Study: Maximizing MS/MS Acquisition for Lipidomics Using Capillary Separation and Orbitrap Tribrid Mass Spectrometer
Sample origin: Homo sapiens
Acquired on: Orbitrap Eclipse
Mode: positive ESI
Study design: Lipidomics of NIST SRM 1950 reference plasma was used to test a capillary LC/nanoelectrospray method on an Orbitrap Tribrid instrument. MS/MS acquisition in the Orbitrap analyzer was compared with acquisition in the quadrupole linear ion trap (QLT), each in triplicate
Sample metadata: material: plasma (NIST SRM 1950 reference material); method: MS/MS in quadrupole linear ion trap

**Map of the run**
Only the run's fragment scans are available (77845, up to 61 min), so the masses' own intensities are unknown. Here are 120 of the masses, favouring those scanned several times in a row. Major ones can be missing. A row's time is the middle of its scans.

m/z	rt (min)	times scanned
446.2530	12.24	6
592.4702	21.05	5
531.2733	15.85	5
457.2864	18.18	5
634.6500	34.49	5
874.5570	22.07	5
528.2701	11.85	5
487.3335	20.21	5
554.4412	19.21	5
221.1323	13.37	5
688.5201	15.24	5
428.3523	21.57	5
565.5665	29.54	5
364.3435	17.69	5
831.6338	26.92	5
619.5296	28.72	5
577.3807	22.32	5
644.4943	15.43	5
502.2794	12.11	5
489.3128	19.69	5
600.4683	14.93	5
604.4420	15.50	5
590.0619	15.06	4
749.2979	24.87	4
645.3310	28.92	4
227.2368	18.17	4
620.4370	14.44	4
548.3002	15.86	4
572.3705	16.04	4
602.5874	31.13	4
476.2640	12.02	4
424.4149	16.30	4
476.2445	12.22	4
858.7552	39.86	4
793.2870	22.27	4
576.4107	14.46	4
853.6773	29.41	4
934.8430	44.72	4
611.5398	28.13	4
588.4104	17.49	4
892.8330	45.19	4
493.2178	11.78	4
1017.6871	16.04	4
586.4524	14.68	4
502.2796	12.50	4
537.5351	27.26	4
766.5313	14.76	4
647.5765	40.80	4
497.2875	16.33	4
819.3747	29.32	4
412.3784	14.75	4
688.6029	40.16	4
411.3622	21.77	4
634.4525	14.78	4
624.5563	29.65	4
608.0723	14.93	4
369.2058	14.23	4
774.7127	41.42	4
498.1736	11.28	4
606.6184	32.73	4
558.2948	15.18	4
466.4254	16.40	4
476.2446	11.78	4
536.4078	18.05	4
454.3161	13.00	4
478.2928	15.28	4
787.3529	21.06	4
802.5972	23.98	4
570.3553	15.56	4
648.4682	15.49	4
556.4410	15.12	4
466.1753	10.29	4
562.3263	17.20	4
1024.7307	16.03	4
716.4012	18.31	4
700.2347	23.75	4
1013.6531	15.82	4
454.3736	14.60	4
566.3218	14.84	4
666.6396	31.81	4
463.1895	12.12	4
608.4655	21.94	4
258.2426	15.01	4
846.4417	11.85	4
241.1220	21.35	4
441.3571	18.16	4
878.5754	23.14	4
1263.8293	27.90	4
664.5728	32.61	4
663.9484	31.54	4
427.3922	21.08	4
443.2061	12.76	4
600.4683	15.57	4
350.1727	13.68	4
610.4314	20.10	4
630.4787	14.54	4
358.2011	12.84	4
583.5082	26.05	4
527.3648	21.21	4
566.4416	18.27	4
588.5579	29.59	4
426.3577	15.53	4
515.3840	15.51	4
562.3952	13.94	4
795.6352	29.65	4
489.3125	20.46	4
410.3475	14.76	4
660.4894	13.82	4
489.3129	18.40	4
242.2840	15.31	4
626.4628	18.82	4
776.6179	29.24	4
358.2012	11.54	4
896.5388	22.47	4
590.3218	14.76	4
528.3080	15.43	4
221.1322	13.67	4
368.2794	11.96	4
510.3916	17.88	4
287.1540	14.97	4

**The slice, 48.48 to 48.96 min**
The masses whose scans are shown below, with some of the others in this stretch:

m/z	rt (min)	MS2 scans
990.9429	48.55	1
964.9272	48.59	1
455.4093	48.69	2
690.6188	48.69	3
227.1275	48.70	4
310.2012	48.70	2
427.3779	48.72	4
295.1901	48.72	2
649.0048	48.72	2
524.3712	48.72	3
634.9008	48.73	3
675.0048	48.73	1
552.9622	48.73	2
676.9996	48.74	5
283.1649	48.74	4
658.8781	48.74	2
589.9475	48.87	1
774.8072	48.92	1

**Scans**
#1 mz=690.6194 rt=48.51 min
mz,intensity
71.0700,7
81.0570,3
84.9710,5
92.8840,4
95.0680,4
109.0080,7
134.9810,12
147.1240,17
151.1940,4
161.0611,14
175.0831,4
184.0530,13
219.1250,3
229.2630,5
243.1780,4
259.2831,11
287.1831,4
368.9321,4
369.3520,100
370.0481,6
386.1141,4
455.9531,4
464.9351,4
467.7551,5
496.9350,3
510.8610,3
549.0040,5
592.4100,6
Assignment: CE 20:4, C47H76O2, [M+NH4]+; cholesteryl ester by its class-specific fragments.

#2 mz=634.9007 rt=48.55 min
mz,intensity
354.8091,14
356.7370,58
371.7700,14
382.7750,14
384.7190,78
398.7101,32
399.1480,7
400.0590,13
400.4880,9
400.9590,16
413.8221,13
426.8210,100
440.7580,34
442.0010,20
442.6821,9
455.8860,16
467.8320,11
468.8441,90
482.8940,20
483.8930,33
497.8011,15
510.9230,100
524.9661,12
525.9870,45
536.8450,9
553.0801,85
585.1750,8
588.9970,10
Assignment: Likely inorganic or metal-containing ion. Estimated probability 0.65.

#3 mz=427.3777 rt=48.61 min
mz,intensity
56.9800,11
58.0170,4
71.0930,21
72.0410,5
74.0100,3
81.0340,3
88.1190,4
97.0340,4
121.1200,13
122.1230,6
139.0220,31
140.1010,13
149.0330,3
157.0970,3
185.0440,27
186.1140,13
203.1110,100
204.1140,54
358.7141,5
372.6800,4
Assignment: The ion is C26H51O4+. This scan alone may not settle the call. Much of the strong signal is not assigned to this ion.

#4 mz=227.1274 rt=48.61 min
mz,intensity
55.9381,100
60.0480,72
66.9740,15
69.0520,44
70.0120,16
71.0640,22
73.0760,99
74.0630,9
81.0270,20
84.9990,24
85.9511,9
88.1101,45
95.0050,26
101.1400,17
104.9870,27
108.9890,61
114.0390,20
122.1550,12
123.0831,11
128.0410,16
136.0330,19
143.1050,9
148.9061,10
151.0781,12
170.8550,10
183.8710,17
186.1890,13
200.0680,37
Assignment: Ion formula probably C12H19O4+. This scan alone may not settle the call. Much of the strong signal is not assigned to this ion.

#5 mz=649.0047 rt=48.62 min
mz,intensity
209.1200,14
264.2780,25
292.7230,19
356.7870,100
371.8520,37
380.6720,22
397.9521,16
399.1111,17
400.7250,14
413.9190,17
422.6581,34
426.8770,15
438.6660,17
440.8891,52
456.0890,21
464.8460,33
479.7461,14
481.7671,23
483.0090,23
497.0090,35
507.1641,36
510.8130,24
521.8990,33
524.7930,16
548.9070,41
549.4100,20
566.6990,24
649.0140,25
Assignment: Likely inorganic or metal-containing ion. Estimated probability 0.65.

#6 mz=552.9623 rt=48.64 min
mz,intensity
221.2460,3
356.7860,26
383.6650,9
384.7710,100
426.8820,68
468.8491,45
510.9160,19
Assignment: Likely inorganic or metal-containing ion. Estimated probability 0.65.

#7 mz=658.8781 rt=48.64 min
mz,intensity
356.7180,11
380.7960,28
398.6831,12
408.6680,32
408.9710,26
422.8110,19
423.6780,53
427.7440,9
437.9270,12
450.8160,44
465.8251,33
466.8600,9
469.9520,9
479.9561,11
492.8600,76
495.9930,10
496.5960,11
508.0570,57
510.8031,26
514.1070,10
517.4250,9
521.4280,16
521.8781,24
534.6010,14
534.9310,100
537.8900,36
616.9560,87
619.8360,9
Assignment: Likely inorganic or metal-containing ion. Estimated probability 0.65.

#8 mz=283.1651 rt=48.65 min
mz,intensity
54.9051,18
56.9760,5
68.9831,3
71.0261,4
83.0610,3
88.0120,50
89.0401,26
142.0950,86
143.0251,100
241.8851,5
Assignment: Ion formula probably C14H23N2O4+. This scan alone may not settle the call.

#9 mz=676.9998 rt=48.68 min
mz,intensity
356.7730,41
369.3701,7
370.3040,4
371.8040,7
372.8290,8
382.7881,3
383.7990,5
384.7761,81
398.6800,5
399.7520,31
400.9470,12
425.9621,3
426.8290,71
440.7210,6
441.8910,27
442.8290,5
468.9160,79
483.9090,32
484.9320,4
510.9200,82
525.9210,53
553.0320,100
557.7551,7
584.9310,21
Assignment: Likely inorganic or metal-containing ion. Estimated probability 0.65.

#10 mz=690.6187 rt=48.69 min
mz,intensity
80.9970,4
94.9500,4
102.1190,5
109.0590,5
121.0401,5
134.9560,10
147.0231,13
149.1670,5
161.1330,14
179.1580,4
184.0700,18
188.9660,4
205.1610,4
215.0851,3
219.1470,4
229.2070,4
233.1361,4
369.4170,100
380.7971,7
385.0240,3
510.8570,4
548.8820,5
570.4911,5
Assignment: Ion formula probably C47H80NO2+. Much of the strong signal is not assigned to this ion.

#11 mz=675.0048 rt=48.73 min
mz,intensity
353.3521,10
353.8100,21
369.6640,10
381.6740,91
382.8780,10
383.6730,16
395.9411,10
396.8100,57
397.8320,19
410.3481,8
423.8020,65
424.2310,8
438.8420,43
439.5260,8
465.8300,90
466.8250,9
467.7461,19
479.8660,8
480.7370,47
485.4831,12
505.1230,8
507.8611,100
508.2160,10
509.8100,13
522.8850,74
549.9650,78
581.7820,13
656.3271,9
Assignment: Likely inorganic or metal-containing ion. Estimated probability 0.65.

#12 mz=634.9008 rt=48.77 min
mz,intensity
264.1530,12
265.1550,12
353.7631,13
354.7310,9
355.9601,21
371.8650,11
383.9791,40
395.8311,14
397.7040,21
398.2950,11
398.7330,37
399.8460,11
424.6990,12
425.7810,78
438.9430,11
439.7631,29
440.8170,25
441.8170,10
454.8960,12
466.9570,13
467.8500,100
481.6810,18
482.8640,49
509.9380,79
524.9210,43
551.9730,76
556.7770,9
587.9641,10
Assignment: Likely inorganic or metal-containing ion. Estimated probability 0.65.

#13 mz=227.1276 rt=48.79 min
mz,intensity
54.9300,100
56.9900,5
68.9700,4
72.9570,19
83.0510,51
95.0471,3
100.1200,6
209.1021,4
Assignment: The ion is C12H19O4+. This scan alone may not settle the call. Much of the strong signal is not assigned to this ion.

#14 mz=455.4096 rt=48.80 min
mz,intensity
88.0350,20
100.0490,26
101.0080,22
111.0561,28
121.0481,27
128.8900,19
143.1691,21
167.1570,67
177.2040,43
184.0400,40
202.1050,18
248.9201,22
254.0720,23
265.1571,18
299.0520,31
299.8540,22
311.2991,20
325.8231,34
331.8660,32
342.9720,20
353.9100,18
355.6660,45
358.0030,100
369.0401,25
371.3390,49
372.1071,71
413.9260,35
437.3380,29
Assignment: Unassigned.

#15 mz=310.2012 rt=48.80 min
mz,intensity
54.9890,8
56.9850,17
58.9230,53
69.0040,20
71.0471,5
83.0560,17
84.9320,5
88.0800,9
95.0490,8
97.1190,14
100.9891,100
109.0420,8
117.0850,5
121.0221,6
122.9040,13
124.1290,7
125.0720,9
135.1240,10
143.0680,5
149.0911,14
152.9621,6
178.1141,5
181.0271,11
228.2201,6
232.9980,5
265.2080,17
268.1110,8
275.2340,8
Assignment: Ion formula probably C17H28NO4+. Much of the strong signal is not assigned to this ion.

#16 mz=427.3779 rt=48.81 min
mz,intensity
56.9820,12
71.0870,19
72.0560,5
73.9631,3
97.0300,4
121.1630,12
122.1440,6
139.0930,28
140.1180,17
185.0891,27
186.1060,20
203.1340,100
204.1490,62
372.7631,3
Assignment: The ion is C26H51O4+. This scan alone may not settle the call. Much of the strong signal is not assigned to this ion.

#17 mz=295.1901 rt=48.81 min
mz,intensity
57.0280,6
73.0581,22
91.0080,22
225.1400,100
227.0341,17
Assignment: Likely siloxane background ion. This scan alone may not settle the call. Estimated probability 0.93.

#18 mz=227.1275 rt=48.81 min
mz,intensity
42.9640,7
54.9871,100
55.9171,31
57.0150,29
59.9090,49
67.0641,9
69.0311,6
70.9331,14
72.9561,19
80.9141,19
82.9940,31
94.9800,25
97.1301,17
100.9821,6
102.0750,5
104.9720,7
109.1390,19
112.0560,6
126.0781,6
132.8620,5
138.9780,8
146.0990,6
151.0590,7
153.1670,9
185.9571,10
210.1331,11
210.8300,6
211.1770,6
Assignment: Ion formula probably C12H19O4+. This scan alone may not settle the call. Much of the strong signal is not assigned to this ion.

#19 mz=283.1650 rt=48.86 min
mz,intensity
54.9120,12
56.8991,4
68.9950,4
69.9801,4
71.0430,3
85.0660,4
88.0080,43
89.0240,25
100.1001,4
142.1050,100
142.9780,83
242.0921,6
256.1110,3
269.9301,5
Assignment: Ion formula probably C14H23N2O4+. This scan alone may not settle the call. Much of the strong signal is not assigned to this ion.

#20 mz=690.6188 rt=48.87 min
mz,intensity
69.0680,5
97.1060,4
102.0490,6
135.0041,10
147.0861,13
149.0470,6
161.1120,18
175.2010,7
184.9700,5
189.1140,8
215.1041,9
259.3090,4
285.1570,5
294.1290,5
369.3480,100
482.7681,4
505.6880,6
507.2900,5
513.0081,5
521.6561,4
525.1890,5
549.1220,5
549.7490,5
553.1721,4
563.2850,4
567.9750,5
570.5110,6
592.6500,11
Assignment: [M+NH4]+ of CE 20:4, C47H76O2 (rule-based lipid annotation).

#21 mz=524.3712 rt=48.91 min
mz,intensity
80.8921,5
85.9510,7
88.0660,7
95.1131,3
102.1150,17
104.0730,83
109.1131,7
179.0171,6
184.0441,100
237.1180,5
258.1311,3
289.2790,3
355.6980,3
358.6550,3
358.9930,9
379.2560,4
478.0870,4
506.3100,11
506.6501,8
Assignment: Ion formula probably C26H55NO7P+.

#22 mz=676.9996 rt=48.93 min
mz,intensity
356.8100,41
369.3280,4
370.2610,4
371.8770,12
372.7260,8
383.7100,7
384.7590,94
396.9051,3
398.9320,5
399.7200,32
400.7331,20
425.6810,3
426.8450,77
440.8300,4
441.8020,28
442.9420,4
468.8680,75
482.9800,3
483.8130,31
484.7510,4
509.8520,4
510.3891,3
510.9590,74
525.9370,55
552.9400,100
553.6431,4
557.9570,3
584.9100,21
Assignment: Likely inorganic or metal-containing ion. Estimated probability 0.65.

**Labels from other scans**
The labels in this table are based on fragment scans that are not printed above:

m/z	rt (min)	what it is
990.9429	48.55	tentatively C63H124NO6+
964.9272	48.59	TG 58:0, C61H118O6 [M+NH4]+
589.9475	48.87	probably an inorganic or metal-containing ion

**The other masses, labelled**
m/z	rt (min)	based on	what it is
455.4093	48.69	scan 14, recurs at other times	unassigned (perhaps background, or a peak's tail)
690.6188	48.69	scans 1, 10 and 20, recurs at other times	CE 20:4, C47H76O2 [M+NH4]+ (perhaps background, or a peak's tail)
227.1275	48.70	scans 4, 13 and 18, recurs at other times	tentatively C12H19O4+ (the spectrum may be mixed) (perhaps background, or a peak's tail)
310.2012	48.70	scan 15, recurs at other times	tentatively C17H28NO4+ (the spectrum may be mixed) (perhaps background, or a peak's tail)
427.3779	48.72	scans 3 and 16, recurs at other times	probably C26H51O4+ (the spectrum may be mixed) (perhaps background, or a peak's tail)
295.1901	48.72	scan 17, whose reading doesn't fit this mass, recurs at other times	unassigned (perhaps background, or a peak's tail)
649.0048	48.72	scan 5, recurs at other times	probably an inorganic or metal-containing ion (perhaps background, or a peak's tail)
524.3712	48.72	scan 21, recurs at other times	tentatively C26H55NO7P+ (perhaps background, or a peak's tail)
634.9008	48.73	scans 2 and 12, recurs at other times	probably an inorganic or metal-containing ion (perhaps background, or a peak's tail)
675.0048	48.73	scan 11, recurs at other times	probably an inorganic or metal-containing ion (perhaps background, or a peak's tail)
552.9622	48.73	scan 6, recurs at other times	probably an inorganic or metal-containing ion (perhaps background, or a peak's tail)
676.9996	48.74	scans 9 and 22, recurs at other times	probably an inorganic or metal-containing ion (perhaps background, or a peak's tail)
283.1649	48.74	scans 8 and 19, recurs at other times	tentatively C14H23N2O4+ (perhaps background, or a peak's tail)
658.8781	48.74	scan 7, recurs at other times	probably an inorganic or metal-containing ion (perhaps background, or a peak's tail)
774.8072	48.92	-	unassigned